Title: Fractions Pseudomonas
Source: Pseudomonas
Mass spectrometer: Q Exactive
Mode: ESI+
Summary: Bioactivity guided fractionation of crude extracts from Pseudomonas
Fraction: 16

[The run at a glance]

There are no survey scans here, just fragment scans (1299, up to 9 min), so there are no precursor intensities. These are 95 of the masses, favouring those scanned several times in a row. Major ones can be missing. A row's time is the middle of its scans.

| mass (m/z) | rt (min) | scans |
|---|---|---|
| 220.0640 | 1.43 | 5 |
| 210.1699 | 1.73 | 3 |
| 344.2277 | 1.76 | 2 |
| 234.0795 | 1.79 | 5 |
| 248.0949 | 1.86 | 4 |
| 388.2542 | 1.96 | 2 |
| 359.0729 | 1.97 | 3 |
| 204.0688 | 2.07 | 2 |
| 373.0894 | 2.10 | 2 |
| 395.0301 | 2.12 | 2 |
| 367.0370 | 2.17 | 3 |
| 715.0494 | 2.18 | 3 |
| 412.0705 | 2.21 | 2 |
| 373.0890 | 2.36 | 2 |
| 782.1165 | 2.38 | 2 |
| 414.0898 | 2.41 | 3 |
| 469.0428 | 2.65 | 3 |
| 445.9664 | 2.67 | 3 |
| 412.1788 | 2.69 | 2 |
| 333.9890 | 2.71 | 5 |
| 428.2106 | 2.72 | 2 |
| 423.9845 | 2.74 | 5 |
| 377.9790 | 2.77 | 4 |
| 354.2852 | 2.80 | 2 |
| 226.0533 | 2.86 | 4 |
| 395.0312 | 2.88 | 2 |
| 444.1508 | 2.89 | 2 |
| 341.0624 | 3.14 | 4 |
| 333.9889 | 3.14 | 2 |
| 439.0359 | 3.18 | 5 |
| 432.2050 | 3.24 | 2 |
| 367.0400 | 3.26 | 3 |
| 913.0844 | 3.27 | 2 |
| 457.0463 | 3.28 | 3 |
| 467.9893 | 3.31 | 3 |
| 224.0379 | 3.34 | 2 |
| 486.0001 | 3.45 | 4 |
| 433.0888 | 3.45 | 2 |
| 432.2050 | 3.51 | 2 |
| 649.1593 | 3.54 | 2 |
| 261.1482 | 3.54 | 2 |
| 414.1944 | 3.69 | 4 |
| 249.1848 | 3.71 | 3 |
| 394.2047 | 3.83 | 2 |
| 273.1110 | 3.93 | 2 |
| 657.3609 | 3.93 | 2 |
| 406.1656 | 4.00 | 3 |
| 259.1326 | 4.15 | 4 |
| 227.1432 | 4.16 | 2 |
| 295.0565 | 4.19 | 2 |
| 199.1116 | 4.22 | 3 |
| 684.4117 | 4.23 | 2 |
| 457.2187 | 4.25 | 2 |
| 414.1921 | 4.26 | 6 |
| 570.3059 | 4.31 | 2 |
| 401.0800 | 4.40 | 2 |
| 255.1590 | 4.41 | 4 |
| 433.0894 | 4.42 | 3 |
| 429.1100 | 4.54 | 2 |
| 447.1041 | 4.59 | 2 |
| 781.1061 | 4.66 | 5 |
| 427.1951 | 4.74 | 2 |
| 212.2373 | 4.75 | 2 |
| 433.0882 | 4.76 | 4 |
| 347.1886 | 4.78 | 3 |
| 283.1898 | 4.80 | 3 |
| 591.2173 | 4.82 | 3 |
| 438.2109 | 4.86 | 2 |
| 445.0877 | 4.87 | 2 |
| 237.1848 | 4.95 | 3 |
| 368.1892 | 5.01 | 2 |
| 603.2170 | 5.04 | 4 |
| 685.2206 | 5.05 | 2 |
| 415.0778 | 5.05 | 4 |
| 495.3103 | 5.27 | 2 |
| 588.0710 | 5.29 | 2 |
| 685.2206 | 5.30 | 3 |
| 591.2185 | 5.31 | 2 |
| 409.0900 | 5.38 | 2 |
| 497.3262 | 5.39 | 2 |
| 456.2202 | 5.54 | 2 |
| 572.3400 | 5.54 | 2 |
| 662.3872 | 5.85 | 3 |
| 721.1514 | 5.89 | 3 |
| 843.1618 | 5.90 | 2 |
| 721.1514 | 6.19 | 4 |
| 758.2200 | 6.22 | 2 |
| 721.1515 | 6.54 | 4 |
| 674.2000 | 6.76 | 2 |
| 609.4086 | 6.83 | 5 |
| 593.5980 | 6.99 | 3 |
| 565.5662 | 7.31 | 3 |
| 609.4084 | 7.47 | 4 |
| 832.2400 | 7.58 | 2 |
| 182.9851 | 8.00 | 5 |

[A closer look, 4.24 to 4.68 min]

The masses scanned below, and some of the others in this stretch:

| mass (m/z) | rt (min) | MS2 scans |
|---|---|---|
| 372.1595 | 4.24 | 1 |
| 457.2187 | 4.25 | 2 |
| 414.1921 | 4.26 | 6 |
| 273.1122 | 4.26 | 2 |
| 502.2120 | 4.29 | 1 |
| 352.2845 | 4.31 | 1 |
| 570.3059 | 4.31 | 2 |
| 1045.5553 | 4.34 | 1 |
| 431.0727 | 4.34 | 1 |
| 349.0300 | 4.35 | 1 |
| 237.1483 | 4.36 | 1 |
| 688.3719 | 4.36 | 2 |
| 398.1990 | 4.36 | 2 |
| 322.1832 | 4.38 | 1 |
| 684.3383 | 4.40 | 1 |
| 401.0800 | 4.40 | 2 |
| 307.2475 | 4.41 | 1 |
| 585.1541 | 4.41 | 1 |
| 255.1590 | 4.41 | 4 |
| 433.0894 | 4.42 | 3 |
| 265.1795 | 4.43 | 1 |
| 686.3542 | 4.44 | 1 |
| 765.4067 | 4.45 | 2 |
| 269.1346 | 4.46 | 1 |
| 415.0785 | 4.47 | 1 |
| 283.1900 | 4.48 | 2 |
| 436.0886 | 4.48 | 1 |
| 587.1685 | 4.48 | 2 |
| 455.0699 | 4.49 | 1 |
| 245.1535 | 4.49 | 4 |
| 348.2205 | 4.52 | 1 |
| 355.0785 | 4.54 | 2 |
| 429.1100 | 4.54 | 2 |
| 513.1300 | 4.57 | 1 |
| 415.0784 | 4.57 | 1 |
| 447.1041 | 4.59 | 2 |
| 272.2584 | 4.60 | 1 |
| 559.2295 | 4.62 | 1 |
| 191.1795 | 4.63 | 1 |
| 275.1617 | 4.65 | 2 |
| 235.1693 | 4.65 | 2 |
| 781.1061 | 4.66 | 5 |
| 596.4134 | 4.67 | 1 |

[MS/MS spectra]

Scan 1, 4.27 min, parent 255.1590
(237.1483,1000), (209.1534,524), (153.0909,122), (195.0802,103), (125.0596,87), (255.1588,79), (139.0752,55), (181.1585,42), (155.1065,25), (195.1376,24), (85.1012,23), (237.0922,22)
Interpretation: Likely formula C14H22O4 ([M+H]+, ion C14H23O4+). (p = 0.99).
Peak formulas, by exact mass:
- 125.0596 C7H9O2+
- 139.0752 C8H11O2+
- 153.0909 C9H13O2+
- 181.1585 C12H21O+ (loss of C2H2O3)
- 209.1534 C13H21O2+ (loss of CH2O2)
- 237.1483 C14H21O3+ (loss of H2O)
- 255.1588 C14H23O4+ (precursor)

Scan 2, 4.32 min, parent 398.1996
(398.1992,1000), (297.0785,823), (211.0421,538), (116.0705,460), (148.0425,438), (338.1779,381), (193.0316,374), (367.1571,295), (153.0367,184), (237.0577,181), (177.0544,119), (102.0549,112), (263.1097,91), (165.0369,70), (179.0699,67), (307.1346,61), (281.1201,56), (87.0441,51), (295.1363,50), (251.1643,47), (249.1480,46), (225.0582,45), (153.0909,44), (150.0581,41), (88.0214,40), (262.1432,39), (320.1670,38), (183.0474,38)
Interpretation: Likely formula C20H31NO5S ([M+H]+, ion C20H32NO5S+). (p = 0.94). Likely class: Carboxylic acids and derivatives.
Peak formulas, by exact mass:
- 87.0441 C4H7O2+
- 88.0214 C3H6NS+
- 102.0549 C4H8NO2+
- 116.0705 C5H10NO2+
- 148.0425 C5H10NO2S+
- 150.0581 C5H12NO2S+
- 153.0367 C8H9OS+
- 153.0909 C9H13O2+
- 165.0369 C9H9OS+
- 177.0544 C10H9O3+
- 179.0699 C10H11O3+
- 183.0474 C9H11O2S+
- 193.0316 C10H9O2S+
- 211.0421 C10H11O3S+
- 225.0582 C11H13O3S+
- 237.0577 C12H13O3S+
- 249.1480 C15H21O3+
- 251.1643 C15H23O3+
- 262.1432 C15H20NO3+
- 263.1097 C15H19O2S+
- 281.1201 C15H21O3S+
- 295.1363 C16H23O3S+
- 297.0785 C14H17O5S+
- 320.1670 C18H26NO2S+ (loss of C2H6O3)
- 338.1779 C18H28NO3S+ (loss of C2H4O2)
- 367.1571 C19H27O5S+ (loss of CH5N)
- 398.1992 C20H32NO5S+ (precursor)

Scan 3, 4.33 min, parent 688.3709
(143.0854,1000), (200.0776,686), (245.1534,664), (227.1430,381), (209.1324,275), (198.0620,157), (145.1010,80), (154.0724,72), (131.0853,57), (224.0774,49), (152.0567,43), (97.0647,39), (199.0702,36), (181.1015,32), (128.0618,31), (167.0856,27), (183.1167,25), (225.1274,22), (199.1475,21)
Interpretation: Low-mass fragments fit 145.1010 C11H13+, 143.0854 C11H11+, 131.0853 C10H11+.

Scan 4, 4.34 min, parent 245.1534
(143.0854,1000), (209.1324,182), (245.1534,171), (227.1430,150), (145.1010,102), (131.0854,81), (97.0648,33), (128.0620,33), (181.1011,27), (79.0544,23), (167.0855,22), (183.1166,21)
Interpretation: Composition C16H21O2+; not identified further. (p = 1.00).
Peak formulas, by exact mass:
- 131.0854 C10H11+
- 143.0854 C11H11+
- 145.1010 C11H13+
- 209.1324 C16H17+ (loss of 2 H2O)
- 227.1430 C16H19O+ (loss of H2O)
- 245.1534 C16H21O2+ (precursor)

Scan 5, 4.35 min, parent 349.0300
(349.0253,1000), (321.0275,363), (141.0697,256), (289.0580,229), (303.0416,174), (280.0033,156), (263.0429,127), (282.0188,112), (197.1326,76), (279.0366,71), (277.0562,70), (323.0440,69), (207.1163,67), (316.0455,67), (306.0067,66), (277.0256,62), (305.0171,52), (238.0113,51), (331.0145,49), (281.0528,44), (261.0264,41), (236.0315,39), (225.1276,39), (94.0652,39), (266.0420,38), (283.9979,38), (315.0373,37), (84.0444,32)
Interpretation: Low-mass fragments fit 141.0697 C11H9+, 94.0652 C6H8N+, 84.0444 C4H6NO+.

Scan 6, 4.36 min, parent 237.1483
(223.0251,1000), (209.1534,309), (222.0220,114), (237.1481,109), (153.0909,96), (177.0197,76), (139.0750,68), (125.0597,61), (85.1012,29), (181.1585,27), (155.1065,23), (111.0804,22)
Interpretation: Elutes with scan 1, and together they fit one molecule, C14H22O4, as [M+H]+ there and [M+H-H2O]+ here. The ion is then C14H21O3+.

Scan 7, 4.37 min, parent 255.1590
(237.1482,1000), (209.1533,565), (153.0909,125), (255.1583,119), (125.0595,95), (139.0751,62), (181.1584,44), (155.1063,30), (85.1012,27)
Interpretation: Likely formula C14H22O4 ([M+H]+, ion C14H23O4+). (p = 0.99).
Peak formulas, by exact mass:
- 125.0595 C7H9O2+
- 139.0751 C8H11O2+
- 153.0909 C9H13O2+
- 181.1584 C12H21O+ (loss of C2H2O3)
- 209.1533 C13H21O2+ (loss of CH2O2)
- 237.1482 C14H21O3+ (loss of H2O)
- 255.1583 C14H23O4+ (precursor)

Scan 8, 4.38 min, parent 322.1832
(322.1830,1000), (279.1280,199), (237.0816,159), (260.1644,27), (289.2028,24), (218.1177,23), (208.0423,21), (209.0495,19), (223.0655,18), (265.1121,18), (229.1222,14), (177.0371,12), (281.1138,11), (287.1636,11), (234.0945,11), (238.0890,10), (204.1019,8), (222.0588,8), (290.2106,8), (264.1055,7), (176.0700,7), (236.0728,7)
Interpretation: Tentative composition C18H28NO2S+. (p = 0.53).
Peak formulas, by exact mass:
- 177.0371 C10H9OS+
- 204.1019 C12H14NO2+
- 208.0423 C10H10NO2S+
- 218.1177 C13H16NO2+
- 222.0588 C11H12NO2S+
- 229.1222 C15H17O2+
- 234.0945 C13H16NOS+ (loss of C5H12O)
- 237.0816 C12H15NO2S+•
- 238.0890 C12H16NO2S+ (loss of C6H12)
- 260.1644 C16H22NO2+ (loss of C2H6S)
- 279.1280 C15H21NO2S+•
- 289.2028 C18H27NO2+•
- 322.1830 C18H28NO2S+ (precursor)

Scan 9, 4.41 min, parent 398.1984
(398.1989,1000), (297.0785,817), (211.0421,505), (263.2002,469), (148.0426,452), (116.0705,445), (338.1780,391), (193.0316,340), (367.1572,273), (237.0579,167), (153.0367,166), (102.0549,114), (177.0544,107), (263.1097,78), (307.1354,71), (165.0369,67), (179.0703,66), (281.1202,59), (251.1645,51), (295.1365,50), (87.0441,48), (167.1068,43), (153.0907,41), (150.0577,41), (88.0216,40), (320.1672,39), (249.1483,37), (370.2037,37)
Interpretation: Likely formula C20H31NO5S ([M+H]+, ion C20H32NO5S+). (p = 0.93). Likely class: Carboxylic acids and derivatives.
Peak formulas, by exact mass:
- 87.0441 C4H7O2+
- 88.0216 C3H6NS+
- 102.0549 C4H8NO2+
- 116.0705 C5H10NO2+
- 148.0426 C5H10NO2S+
- 150.0577 C5H12NO2S+
- 153.0367 C8H9OS+
- 153.0907 C9H13O2+
- 165.0369 C9H9OS+
- 167.1068 C10H15O2+
- 177.0544 C10H9O3+
- 179.0703 C10H11O3+
- 193.0316 C10H9O2S+
- 211.0421 C10H11O3S+
- 237.0579 C12H13O3S+
- 249.1483 C15H21O3+
- 251.1645 C15H23O3+
- 263.1097 C15H19O2S+
- 263.2002 C17H27O2+
- 281.1202 C15H21O3S+
- 295.1365 C16H23O3S+
- 297.0785 C14H17O5S+
- 307.1354 C17H23O3S+ (loss of C3H9NO2)
- 320.1672 C18H26NO2S+ (loss of C2H6O3)
- 338.1780 C18H28NO3S+ (loss of C2H4O2)
- 367.1572 C19H27O5S+ (loss of CH5N)
- 370.2037 C19H32NO4S+ (loss of CO)
- 398.1989 C20H32NO5S+ (precursor)

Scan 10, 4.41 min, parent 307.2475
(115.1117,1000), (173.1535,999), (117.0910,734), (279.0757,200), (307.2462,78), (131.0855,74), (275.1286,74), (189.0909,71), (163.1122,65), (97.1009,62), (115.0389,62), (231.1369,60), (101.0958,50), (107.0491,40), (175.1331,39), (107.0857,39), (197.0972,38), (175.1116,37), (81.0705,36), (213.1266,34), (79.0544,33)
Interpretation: Likely formula C16H34O5 ([M+H]+, ion C16H35O5+). (p = 0.96). Likely class: Organooxygen compounds.
Peak formulas, by exact mass:
- 97.1009 C7H13+
- 101.0958 C6H13O+
- 107.0491 C7H7O+
- 115.0389 C5H7O3+
- 115.1117 C7H15O+
- 117.0910 C6H13O2+
- 131.0855 C10H11+
- 163.1122 C11H15O+
- 173.1535 C10H21O2+
- 307.2462 C16H35O5+ (precursor)

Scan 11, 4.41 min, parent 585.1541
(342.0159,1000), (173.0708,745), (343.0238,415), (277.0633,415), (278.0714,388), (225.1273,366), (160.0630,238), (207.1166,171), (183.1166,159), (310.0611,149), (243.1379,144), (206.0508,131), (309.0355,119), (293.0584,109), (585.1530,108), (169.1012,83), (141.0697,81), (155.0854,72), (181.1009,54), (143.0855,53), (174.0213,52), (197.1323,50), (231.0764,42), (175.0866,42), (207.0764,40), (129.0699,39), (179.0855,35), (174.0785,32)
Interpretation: Low-mass fragments fit 169.1012 C13H13+, 155.0854 C12H11+, 143.0855 C11H11+, 141.0697 C11H9+.

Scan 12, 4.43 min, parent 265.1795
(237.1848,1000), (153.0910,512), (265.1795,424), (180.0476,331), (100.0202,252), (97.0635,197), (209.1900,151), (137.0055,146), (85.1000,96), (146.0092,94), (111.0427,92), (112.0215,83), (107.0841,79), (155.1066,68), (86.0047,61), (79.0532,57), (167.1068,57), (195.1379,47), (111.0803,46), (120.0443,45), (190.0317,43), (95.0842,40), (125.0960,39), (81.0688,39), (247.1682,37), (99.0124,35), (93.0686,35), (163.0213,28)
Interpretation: Composition C16H25O3+; not identified further. (p = 0.97).
Peak formulas, by exact mass:
- 79.0532 C6H7+
- 111.0803 C7H11O+
- 153.0910 C9H13O2+
- 155.1066 C9H15O2+
- 167.1068 C10H15O2+ (loss of C6H10O)
- 195.1379 C12H19O2+ (loss of C4H6O)
- 209.1900 C14H25O+ (loss of C2O2)
- 237.1848 C15H25O2+ (loss of CO)
- 265.1795 C16H25O3+ (precursor)

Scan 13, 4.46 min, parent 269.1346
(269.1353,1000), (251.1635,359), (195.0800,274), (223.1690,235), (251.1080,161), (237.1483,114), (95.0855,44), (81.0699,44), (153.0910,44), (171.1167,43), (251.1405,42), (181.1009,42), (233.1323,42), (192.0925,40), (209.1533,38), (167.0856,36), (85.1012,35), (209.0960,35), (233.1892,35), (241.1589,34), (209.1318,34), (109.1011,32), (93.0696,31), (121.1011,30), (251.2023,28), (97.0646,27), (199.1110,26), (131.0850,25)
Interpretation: Low-mass fragments fit 171.1167 C13H15+, 167.0856 C13H11+, 131.0850 C10H11+, 109.1011 C8H13+, 97.0646 C6H9O+, 95.0855 C7H11+, 93.0696 C7H9+, 85.1012 C6H13+, 81.0699 C6H9+.

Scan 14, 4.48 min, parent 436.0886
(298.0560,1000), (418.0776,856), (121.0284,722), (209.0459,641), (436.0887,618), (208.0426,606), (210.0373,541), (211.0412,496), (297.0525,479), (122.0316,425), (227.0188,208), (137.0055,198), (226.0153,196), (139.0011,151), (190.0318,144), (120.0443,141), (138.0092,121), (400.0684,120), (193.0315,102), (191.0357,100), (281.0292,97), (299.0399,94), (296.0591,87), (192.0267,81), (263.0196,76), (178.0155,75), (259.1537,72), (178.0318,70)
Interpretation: Neutral losses: H2O to 418.0776.

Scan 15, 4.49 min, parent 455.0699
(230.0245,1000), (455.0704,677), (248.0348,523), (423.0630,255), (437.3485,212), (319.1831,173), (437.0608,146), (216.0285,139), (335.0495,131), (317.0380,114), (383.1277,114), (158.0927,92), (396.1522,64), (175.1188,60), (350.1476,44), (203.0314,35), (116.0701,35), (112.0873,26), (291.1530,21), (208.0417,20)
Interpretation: Composition C20H20N2NaO5S2+; not identified further. Another ion of the same compound would help confirm this. (p = 0.96).
Peak formulas, by exact mass:
- 216.0285 C11H6NO4+
- 230.0245 C10H9NNaO2S+
- 335.0495 C13H16N2NaO3S2+
- 437.0608 C20H18N2NaO4S2+ (loss of H2O)
- 455.0704 C20H20N2NaO5S2+ (precursor)

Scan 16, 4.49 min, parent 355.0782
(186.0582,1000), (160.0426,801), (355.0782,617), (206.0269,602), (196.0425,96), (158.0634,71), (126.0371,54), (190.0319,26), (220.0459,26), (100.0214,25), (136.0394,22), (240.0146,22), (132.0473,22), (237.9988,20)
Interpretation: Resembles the [M+H]+ spectrum of Pyochelin Methyl Ester (COC(=O)C1CSC(C2CSC(c3ccccc3O)=N2)N1C, m/z 339.0832); the precursor differs by +O. So [M+H]+ of C15H18N2O4S2. Likely change: an extra oxygen (hydroxylated or oxidized form). Treat the relationship as a lead only.
Peak formulas, by exact mass:
- 100.0214 C4H6NS+
- 126.0371 C6H8NS+
- 132.0473 C5H10NOS+
- 136.0394 C7H6NO2+
- 158.0634 C7H12NOS+
- 160.0426 C6H10NO2S+
- 186.0582 C8H12NO2S+
- 190.0319 C10H8NOS+
- 196.0425 C9H10NO2S+
- 206.0269 C10H8NO2S+
- 237.9988 C10H8NO2S2+
- 355.0782 C15H19N2O4S2+ (precursor)

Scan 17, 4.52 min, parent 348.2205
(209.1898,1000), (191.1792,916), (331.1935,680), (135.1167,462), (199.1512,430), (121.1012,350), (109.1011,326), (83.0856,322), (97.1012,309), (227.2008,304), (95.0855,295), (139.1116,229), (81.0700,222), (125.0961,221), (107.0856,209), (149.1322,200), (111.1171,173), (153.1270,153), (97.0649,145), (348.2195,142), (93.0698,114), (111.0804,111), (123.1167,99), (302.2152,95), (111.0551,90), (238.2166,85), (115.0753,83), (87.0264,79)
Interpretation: Composition C17H34NO4S+; not identified further. (p = 0.99).
Peak formulas, by exact mass:
- 81.0700 C6H9+
- 83.0856 C6H11+
- 87.0264 C4H7S+
- 93.0698 C7H9+
- 95.0855 C7H11+
- 97.0649 C6H9O+
- 97.1012 C7H13+
- 107.0856 C8H11+
- 109.1011 C8H13+
- 111.0804 C7H11O+
- 111.1171 C8H15+
- 115.0753 C6H11O2+
- 121.1012 C9H13+
- 123.1167 C9H15+
- 125.0961 C8H13O+
- 135.1167 C10H15+
- 139.1116 C9H15O+
- 149.1322 C11H17+
- 153.1270 C10H17O+
- 191.1792 C14H23+
- 199.1512 C12H23S+
- 209.1898 C14H25O+
- 227.2008 C14H27O2+
- 238.2166 C15H28NO+
- 302.2152 C16H32NO2S+ (loss of CH2O2)
- 331.1935 C17H31O4S+ (loss of NH3)
- 348.2195 C17H34NO4S+ (precursor)

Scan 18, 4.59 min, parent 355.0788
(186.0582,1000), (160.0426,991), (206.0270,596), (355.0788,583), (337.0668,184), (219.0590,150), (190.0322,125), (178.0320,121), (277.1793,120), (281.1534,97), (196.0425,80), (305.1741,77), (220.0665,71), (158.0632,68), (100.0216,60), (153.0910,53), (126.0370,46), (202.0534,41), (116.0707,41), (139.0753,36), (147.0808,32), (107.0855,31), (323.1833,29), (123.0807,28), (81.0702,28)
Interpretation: Likely formula C15H18N2O4S2 ([M+H]+, ion C15H19N2O4S2+). (p = 0.93). Likely class: Carboxylic acids and derivatives.
Peak formulas, by exact mass:
- 100.0216 C4H6NS+
- 116.0707 C5H10NO2+
- 126.0370 C6H8NS+
- 153.0910 C9H13O2+
- 158.0632 C7H12NOS+
- 160.0426 C6H10NO2S+
- 178.0320 C9H8NOS+
- 186.0582 C8H12NO2S+
- 190.0322 C10H8NOS+
- 196.0425 C9H10NO2S+
- 202.0534 C8H12NO3S+
- 206.0270 C10H8NO2S+
- 219.0590 C11H11N2OS+
- 337.0668 C15H17N2O3S2+ (loss of H2O)
- 355.0788 C15H19N2O4S2+ (precursor)

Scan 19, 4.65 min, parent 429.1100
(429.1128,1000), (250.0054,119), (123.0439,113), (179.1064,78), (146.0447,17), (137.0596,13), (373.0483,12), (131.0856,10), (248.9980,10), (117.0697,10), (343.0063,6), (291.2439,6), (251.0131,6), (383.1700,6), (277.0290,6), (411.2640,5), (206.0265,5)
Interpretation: Low-mass fragments fit 146.0447 C5H8NO4+, 137.0596 C8H9O2+, 131.0856 C10H11+, 123.0439 C7H7O2+, 117.0697 C9H9+.

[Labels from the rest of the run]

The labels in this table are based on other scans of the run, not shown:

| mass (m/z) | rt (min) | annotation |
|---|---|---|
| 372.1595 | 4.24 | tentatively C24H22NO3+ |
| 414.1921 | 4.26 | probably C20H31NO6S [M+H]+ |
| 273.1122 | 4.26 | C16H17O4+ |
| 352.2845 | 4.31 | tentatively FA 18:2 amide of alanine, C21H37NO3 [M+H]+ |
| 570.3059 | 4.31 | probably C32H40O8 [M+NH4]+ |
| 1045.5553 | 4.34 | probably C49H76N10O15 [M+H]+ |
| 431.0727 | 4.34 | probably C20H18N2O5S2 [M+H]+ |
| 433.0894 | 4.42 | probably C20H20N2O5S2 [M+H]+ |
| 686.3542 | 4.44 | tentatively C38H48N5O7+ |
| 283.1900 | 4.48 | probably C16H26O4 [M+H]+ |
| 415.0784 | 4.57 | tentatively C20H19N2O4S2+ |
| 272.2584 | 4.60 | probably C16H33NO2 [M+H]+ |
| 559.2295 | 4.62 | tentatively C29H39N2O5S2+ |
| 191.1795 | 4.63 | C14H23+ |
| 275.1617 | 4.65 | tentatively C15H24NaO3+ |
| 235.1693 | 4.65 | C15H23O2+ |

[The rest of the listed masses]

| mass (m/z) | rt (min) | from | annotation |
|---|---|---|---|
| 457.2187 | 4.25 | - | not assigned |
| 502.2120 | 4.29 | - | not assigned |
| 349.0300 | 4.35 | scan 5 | not assigned |
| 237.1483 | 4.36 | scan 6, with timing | probably [M+H-H2O]+ of the molecule that gives 255.1590 (C14H22O4) |
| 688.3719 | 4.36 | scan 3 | not assigned |
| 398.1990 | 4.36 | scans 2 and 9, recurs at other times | probably C20H31NO5S [M+H]+ (perhaps background, or a peak's tail) |
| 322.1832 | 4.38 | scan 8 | tentatively C18H28NO2S+ |
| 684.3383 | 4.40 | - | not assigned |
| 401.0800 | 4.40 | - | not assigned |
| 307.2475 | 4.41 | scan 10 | probably C16H34O5 [M+H]+ |
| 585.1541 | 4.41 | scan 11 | not assigned |
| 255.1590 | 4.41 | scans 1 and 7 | probably C14H22O4 [M+H]+ |
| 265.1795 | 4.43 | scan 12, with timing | probably [M+H-H2O]+ of the molecule that gives 283.1900 (C16H26O4) |
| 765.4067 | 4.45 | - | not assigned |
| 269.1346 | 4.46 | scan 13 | not assigned |
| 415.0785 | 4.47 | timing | probably [M+H-H2O]+ of the molecule that gives 433.0894 (C20H20N2O5S2) |
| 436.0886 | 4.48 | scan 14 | not assigned |
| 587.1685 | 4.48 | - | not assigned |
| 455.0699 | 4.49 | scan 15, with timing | probably [M+Na]+ of the molecule that gives 433.0894 (C20H20N2O5S2) |
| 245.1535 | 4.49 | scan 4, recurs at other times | C16H21O2+ (perhaps background, or a peak's tail) |
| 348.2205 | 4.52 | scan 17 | C17H34NO4S+ |
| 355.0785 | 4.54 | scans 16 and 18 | probably C15H18N2O4S2 [M+H]+ |
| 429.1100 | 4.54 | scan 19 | not assigned |
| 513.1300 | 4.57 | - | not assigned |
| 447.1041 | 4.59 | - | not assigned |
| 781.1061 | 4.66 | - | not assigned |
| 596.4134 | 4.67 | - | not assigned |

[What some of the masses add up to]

- At 4.41 min, 2 masses probably come from one molecule, C14H22O4: 255.1590 [M+H]+ and 237.1483 [M+H-H2O]+.
- At 4.42 min, 3 masses probably come from one molecule, C20H20N2O5S2: 433.0894 [M+H]+, 455.0699 [M+Na]+ and 415.0785 [M+H-H2O]+.
- At 4.48 min, 2 masses probably come from one molecule, C16H26O4: 283.1900 [M+H]+ and 265.1795 [M+H-H2O]+.